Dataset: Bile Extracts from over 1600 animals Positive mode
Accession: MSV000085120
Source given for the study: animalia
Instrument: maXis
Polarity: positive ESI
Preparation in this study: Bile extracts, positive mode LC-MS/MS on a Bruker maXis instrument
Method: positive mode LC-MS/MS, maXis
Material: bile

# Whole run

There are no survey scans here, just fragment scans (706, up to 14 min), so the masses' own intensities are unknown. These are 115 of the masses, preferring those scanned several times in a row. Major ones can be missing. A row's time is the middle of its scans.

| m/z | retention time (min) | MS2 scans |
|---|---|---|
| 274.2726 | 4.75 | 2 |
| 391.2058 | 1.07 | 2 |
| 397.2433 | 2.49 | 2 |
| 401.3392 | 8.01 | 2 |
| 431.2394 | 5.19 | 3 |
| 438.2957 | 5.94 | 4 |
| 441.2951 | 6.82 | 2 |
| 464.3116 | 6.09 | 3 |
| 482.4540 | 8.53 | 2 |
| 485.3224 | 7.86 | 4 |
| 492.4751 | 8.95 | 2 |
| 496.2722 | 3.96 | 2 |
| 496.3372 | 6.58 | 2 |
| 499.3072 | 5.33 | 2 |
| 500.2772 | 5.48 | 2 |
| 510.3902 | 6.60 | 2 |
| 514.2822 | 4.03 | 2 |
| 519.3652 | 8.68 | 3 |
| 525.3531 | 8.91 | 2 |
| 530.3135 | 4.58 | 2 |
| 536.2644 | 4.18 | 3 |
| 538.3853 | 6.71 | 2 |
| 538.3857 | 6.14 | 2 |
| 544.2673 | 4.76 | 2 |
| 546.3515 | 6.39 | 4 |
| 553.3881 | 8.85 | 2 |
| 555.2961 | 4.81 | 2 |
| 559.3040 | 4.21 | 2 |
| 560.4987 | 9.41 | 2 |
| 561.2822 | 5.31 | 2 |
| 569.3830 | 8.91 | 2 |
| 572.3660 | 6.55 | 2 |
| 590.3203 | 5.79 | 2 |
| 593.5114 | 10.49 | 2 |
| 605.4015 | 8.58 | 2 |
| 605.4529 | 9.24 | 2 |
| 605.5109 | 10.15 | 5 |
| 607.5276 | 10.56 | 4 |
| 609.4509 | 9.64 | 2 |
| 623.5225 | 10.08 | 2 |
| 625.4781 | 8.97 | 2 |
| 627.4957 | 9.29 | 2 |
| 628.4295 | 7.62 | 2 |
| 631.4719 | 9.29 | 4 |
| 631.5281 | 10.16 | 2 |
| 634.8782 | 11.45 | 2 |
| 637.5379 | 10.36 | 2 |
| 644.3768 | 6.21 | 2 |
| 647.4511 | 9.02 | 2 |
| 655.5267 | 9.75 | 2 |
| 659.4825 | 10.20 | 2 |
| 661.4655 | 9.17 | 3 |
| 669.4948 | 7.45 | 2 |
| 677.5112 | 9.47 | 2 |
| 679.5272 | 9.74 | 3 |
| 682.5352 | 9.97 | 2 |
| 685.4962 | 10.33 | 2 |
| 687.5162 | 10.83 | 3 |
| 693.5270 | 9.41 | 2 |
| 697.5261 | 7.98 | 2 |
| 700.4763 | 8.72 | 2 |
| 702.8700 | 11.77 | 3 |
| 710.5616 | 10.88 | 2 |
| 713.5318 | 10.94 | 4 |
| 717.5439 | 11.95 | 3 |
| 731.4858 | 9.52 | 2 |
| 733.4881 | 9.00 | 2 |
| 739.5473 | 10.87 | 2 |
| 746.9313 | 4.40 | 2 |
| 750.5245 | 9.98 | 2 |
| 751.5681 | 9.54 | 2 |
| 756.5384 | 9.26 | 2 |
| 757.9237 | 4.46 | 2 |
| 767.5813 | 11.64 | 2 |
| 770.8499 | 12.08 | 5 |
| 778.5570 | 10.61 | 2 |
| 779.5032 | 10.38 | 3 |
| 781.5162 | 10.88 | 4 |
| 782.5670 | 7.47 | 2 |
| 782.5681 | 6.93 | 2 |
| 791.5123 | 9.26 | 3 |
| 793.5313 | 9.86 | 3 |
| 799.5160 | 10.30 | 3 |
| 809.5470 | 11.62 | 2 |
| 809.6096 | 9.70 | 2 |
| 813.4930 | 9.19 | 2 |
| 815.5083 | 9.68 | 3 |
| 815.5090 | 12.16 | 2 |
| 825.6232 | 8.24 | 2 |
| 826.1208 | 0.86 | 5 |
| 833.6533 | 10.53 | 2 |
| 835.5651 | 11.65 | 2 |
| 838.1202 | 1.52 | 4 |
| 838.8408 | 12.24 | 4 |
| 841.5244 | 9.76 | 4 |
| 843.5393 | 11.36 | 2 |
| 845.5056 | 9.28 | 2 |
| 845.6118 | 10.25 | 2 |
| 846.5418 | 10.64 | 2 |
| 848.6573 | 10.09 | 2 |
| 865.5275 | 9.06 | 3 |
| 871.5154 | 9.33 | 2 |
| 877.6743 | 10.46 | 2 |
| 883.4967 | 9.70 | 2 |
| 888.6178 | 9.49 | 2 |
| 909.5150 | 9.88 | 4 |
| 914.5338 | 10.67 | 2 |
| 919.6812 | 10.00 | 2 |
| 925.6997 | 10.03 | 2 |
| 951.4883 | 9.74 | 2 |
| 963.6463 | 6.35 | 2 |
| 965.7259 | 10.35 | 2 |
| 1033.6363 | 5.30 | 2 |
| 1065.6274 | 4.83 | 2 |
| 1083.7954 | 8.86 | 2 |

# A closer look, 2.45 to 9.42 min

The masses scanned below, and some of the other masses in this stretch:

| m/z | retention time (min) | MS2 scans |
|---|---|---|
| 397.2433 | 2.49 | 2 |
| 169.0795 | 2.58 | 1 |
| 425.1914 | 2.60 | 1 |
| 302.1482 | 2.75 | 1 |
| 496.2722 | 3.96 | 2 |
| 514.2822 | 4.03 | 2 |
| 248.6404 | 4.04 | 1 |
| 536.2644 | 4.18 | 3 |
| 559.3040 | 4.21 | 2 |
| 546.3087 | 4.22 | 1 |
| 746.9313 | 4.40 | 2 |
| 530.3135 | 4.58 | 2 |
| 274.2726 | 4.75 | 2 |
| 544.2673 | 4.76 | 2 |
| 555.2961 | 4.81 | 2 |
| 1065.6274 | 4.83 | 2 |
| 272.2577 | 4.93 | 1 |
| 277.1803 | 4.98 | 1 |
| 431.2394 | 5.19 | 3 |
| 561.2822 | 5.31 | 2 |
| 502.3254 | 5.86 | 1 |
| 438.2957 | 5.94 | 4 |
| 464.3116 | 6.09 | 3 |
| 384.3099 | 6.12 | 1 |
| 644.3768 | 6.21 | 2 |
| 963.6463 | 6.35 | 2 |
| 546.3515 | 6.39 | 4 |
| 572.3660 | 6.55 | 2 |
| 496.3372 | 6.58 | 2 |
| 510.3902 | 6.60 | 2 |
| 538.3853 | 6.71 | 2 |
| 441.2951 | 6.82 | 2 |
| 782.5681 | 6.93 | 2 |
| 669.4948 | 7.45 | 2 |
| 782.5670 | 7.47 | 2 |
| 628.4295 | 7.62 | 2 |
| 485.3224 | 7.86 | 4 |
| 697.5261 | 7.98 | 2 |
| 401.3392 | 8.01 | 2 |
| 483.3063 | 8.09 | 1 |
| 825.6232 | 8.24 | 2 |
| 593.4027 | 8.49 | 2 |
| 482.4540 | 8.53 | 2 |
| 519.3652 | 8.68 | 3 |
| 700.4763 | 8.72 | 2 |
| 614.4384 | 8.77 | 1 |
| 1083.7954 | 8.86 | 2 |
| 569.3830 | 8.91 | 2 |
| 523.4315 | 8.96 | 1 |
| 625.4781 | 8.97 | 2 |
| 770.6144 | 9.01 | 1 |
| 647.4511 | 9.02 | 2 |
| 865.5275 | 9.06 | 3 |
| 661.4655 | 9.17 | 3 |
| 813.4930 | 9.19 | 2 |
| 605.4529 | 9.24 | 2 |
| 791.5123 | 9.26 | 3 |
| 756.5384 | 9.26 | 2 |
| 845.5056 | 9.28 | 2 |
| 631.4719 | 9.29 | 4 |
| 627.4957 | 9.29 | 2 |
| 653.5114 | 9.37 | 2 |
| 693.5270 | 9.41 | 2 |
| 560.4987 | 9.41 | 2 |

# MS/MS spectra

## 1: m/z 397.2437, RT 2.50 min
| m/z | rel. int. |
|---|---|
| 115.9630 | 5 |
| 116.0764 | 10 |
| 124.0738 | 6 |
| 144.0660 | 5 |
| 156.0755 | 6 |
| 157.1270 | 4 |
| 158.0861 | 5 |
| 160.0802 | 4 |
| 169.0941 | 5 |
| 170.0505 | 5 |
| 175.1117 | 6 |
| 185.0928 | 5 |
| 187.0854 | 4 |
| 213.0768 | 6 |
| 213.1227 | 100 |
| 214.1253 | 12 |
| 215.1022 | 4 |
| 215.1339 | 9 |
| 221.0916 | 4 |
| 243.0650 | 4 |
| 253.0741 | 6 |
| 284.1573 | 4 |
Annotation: Tentative composition C19H33N4O5+. Another ion of the same compound would help confirm this.

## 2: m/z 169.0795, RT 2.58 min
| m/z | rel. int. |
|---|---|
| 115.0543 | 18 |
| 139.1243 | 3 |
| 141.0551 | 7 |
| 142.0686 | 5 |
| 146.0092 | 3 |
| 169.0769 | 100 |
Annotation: Losses from the precursor: HCN to 142.0686.

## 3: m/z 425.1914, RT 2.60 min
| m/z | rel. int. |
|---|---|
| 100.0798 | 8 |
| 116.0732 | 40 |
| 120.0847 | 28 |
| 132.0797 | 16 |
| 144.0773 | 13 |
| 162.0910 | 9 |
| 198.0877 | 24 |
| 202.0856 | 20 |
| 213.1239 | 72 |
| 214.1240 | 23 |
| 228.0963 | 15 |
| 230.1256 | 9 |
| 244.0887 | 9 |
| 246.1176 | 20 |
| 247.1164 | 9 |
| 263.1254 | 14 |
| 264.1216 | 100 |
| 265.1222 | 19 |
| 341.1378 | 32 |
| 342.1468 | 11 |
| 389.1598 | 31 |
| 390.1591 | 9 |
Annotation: Likely formula C20H28N2O8 ([M+H]+, ion C20H29N2O8+). Likely class: Carboxylic acids and derivatives. This scan alone may not settle the call.
Structure candidates for C20H28N2O8 [M+H]+, most likely first:
O=C(CNC(Cc1ccccc1)C(=O)N1CCCC1C(=O)O)C(O)C(O)C(O)CO (in silico): 0.17
O=C(O)C1CCCN1C(=O)C(Cc1ccccc1)NCC1(O)OC(CO)C(O)C1O (in silico): 0.04
none of these: 0.79

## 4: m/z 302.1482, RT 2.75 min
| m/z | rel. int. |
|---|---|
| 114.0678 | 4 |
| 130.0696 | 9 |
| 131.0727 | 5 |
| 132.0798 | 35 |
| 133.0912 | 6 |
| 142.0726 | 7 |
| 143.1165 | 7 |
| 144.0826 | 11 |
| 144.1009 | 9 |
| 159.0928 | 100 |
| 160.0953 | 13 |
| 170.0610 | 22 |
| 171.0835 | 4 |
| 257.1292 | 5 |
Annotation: [M+H]+ of C16H19N3O3; probably trp-pro, NC(Cc1c[nH]c2ccccc12)C(=O)N1CCCC1C(=O)O or a near isomer. Likely class: Carboxylic acids and derivatives.

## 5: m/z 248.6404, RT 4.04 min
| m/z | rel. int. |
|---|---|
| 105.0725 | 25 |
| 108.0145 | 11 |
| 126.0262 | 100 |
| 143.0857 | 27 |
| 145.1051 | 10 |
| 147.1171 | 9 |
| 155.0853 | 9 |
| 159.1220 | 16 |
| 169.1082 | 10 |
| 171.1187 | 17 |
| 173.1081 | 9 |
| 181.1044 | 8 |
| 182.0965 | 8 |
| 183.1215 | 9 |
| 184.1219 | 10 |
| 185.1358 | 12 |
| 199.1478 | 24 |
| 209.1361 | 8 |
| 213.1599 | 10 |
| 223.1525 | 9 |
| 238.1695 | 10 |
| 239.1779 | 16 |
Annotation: No confident match or formula.

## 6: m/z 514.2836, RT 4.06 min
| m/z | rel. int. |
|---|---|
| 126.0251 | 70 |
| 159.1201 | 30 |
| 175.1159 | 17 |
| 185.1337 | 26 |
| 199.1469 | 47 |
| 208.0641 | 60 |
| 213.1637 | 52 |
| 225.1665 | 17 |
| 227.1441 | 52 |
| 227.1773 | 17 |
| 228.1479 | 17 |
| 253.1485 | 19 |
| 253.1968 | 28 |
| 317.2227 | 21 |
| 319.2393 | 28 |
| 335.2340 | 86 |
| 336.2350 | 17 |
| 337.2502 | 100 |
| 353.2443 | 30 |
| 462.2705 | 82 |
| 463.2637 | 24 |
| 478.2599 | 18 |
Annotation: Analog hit: (((3a,7a,14a)-3,7,14-trihydroxy-24-oxocholan-24-yl)amino)ethanesulfonic acid | CC(CCC(=O)NCCS(=O)(=O)O)C1CCC2(O)C3C(O)CC4CC(O)CCC4(C)C3CCC12C | [M+H-H2O]+ | delta +15.9949 | +O. That gives C26H44NO7S+. The formula is firmer than the structure.

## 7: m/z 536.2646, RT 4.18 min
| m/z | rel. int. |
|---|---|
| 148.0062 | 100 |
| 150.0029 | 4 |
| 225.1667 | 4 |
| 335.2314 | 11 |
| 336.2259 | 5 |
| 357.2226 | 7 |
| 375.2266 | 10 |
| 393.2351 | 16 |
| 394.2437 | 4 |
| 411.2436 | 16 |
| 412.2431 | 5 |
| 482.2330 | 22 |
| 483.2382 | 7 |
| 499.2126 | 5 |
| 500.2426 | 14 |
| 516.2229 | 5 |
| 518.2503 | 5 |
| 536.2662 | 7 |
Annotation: Likely formula C26H43NO7S ([M+Na]+, ion C26H43NNaO7S+). Likely class: Steroids and steroid derivatives.

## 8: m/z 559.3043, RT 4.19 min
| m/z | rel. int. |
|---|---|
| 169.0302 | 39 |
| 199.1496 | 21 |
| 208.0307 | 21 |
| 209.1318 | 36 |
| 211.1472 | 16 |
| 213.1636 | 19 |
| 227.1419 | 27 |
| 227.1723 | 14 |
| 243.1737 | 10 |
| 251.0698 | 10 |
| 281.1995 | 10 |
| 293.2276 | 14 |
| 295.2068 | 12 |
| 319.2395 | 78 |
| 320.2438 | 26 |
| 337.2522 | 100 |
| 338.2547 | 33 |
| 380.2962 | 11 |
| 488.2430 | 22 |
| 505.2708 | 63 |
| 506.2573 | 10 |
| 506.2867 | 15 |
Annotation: Tentative composition C27H47N2O8S+.

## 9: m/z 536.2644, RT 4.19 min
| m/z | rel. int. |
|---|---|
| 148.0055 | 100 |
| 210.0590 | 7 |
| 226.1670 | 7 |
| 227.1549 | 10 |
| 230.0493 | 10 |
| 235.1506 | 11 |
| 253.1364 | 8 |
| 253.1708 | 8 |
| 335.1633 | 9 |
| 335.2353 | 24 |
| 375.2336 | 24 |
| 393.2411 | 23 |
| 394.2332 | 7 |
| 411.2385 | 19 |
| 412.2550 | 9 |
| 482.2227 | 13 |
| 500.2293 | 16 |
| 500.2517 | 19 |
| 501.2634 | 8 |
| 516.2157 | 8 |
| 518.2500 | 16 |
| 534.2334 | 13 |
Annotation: Composition C26H43NNaO7S+; not identified further. Likely class: Steroids and steroid derivatives.

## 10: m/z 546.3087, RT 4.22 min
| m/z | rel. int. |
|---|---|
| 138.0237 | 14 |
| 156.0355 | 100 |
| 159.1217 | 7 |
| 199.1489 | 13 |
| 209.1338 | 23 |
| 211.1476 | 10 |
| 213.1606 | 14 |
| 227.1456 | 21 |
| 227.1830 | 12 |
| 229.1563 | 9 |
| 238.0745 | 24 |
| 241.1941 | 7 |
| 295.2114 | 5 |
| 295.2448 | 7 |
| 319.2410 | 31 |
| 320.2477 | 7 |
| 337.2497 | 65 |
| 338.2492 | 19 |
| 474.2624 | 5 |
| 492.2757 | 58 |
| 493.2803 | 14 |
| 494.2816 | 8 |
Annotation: Likely formula C27H47NO8S ([M+H]+, ion C27H48NO8S+). Likely class: Steroids and steroid derivatives.
Structure candidates for C27H47NO8S [M+H]+, most likely first:
CC(CCC(=O)NC(CO)CS(=O)(=O)O)C1CCC2C3C(O)CC4CC(O)CCC4(C)C3CC(O)C12C: 0.45
CC(CCC(=O)NCC(O)CS(=O)(=O)O)C1CCC2C3C(O)CC4CC(O)CCC4(C)C3CC(O)C12C (in silico): 0.06
none of these: 0.49

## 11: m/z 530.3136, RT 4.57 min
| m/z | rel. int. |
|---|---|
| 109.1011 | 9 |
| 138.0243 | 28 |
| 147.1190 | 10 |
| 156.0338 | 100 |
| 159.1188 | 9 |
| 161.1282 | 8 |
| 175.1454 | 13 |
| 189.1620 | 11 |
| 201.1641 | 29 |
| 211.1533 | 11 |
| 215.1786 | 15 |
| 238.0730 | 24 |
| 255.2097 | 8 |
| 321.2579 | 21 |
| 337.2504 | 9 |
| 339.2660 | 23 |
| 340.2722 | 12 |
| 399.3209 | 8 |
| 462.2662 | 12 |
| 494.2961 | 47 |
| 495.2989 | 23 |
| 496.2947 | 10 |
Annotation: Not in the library, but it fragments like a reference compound (CC(CCC(=O)NC(CCS(=O)(=O)O)C(=O)O)C1CCC2C3C(O)CC4CC(O)CCC4(C)C3CCC12C) offset by -27.9949 = -CO. Likely C27H47NO7S, observed as [M+H]+. The scaffold is a hypothesis.

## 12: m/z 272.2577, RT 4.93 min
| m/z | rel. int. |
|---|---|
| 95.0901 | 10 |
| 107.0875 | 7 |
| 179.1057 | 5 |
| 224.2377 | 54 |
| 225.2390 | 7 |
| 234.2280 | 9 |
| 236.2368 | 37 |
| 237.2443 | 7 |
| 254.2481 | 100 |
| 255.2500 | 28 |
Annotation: Likely formula C16H33NO2 ([M+H]+, ion C16H34NO2+). This scan alone may not settle the call.

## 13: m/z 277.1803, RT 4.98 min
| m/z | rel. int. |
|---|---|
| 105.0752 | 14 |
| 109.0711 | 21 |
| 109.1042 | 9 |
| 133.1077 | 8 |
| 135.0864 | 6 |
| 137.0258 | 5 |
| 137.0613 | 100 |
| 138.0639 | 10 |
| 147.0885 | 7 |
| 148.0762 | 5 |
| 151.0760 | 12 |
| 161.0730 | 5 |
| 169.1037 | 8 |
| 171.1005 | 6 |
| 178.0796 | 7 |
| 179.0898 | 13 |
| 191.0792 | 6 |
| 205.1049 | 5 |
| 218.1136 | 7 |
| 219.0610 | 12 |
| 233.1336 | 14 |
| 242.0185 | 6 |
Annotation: Tentative composition C17H25O3+. Likely class: Phenols.
Structure candidates for C17H24O3 [M+H]+, most likely first:
shogaol, CCCCCC=CC(=O)CCc1ccc(O)c(OC)c1: 0.22
none of these: 0.78

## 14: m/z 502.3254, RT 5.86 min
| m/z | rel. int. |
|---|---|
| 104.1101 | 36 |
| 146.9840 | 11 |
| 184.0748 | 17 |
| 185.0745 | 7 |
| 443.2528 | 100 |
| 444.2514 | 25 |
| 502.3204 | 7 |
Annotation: Likely formula C24H50NO6P ([M+Na]+, ion C24H50NNaO6P+). Likely class: Glycerophospholipids.

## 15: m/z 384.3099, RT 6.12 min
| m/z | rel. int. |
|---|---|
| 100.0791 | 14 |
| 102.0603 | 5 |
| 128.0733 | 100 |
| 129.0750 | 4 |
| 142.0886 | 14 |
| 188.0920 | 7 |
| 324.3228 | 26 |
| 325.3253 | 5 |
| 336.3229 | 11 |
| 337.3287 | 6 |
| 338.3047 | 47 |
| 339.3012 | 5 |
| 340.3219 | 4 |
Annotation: Tentative composition C22H42NO4+. Some main peaks are unassigned, so the spectrum may be mixed.

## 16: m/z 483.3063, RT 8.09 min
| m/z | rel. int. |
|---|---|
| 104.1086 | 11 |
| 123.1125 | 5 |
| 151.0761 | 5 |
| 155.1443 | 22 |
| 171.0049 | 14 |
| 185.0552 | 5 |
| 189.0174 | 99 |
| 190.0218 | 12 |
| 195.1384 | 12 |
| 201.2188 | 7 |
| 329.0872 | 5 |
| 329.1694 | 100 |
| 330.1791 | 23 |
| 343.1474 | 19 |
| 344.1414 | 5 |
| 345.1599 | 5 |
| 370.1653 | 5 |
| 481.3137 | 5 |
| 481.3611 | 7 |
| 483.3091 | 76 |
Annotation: Small ions: 155.1443 C10H19O+, 104.1086 C5H14NO+.

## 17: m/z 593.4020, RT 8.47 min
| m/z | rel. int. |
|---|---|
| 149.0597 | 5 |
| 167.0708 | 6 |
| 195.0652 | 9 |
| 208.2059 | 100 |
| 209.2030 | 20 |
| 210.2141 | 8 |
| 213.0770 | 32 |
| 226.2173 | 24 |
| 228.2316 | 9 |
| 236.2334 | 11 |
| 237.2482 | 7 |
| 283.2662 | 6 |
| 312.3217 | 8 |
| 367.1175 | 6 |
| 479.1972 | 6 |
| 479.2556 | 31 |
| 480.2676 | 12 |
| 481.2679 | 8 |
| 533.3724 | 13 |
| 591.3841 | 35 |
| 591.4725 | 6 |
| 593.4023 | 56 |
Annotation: Composition C32H58NaO8+; not identified further. This scan alone may not settle the call. Some main peaks are unassigned, so the spectrum may be mixed.

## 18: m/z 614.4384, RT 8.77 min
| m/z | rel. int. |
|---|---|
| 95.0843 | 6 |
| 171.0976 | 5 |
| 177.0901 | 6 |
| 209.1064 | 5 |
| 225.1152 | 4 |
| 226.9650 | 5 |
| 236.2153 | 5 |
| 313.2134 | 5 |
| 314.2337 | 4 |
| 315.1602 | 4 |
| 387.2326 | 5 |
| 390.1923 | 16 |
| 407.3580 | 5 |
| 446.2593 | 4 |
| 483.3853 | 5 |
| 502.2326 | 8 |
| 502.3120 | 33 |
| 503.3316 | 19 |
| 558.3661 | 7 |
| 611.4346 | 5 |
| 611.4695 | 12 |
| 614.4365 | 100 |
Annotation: Tentative composition C35H61NNaO6+. Another ion of the same compound would help confirm this.

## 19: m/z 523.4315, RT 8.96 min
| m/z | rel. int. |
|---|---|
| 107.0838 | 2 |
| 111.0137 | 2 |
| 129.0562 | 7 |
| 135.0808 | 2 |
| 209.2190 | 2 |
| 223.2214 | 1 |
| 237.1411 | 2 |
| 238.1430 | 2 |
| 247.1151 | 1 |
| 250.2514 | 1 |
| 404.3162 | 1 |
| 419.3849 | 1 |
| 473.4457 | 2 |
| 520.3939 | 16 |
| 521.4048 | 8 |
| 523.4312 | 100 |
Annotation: Tentative composition C32H59O5+. Another ion of the same compound would help confirm this.

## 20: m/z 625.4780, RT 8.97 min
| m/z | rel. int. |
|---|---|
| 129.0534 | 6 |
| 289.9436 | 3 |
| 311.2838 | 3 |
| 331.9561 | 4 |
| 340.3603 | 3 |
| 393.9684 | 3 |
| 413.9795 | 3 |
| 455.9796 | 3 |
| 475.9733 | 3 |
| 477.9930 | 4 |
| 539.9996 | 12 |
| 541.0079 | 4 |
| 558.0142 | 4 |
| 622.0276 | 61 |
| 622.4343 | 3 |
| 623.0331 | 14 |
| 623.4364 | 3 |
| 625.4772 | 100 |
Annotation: Tentative composition C38H66NaO5+. Another ion of the same compound would help confirm this.

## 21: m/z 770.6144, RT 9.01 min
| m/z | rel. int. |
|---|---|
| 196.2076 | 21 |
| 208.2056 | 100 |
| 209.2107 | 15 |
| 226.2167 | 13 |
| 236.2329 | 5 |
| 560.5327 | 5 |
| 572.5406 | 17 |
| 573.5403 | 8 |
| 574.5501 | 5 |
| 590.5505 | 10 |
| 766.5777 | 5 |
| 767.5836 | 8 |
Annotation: Likely the lipid HexCer 38:2;O3 (C44H83NO9, [M+H]+).

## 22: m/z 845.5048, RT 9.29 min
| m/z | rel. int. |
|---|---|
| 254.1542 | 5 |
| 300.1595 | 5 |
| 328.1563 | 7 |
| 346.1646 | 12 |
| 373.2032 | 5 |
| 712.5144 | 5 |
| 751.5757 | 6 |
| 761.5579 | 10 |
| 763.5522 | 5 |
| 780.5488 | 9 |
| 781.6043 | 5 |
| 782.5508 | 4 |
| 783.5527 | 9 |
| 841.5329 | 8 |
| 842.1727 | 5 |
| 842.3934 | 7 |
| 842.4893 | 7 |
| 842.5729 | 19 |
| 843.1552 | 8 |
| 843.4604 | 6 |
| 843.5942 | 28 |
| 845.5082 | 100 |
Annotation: Tentative composition C46H79KO9P+. Another ion of the same compound would help confirm this.

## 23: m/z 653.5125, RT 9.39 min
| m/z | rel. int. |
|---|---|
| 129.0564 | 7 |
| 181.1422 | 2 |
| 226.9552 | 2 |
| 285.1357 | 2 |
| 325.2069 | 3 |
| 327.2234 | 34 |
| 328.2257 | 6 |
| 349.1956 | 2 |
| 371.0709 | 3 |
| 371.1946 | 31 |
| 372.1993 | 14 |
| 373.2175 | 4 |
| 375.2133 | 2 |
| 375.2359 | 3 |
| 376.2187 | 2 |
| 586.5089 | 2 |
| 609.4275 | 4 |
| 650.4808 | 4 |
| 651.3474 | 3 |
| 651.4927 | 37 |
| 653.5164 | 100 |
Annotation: Tentative composition C40H70NaO5+. Another ion of the same compound would help confirm this.

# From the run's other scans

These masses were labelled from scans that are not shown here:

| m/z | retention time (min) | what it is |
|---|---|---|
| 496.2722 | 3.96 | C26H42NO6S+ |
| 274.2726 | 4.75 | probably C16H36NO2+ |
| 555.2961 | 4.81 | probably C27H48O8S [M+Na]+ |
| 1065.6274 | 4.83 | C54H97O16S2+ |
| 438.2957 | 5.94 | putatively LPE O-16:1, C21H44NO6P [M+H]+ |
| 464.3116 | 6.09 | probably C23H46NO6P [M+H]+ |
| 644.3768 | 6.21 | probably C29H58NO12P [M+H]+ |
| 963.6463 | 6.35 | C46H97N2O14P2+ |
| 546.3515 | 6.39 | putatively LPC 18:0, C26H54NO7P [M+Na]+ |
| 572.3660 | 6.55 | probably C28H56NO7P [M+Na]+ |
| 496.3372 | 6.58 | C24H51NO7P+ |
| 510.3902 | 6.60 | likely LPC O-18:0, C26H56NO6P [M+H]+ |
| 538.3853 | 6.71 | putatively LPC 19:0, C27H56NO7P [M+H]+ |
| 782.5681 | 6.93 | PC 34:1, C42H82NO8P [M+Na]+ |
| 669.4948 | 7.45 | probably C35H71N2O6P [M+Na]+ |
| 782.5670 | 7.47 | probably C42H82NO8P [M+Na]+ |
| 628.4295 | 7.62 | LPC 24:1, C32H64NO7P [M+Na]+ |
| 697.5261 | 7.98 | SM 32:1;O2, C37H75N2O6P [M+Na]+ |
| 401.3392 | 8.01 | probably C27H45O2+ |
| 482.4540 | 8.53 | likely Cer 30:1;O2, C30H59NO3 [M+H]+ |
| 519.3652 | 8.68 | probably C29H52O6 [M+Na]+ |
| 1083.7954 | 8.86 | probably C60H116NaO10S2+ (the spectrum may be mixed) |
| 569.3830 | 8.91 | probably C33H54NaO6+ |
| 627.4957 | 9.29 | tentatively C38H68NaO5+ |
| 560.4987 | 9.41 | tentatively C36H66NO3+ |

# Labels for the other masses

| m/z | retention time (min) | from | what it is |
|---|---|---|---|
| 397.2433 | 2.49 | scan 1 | tentatively C19H33N4O5+ |
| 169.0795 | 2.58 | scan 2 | no label |
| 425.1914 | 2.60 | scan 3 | probably C20H28N2O8 [M+H]+ |
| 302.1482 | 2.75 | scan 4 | likely trp-pro or an isomer, C16H19N3O3 [M+H]+ |
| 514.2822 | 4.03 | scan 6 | C26H44NO7S+ |
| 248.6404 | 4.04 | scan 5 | no label |
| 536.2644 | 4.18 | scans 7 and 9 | probably C26H43NO7S [M+Na]+ |
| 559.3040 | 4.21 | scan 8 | tentatively C27H47N2O8S+ |
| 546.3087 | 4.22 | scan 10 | probably C27H47NO8S [M+H]+ |
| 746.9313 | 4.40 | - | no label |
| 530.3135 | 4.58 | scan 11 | probably C27H47NO7S [M+H]+ |
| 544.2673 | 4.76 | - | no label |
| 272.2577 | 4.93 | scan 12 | probably C16H33NO2 [M+H]+ |
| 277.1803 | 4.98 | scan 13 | tentatively C17H25O3+ |
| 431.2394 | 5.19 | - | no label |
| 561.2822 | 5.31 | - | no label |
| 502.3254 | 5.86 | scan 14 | probably C24H50NO6P [M+Na]+ |
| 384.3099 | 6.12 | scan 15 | tentatively C22H42NO4+ (the spectrum may be mixed) |
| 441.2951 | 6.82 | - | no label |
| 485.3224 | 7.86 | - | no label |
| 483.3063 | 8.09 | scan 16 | no label |
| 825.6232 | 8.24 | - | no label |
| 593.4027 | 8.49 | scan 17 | probably C32H58NaO8+ (the spectrum may be mixed) |
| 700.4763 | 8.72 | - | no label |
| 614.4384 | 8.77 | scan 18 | tentatively C35H61NNaO6+ |
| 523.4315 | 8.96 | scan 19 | tentatively C32H59O5+ |
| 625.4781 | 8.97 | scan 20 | tentatively C38H66NaO5+ |
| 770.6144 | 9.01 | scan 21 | likely HexCer 38:2;O3, C44H83NO9 [M+H]+ |
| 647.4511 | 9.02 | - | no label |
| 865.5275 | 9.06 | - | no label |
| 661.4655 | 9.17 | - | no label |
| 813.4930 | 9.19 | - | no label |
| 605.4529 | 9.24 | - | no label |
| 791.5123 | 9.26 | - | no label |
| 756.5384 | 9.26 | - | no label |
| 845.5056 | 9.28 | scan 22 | tentatively C46H79KO9P+ |
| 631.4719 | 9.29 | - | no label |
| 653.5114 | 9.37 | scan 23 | tentatively C40H70NaO5+ |
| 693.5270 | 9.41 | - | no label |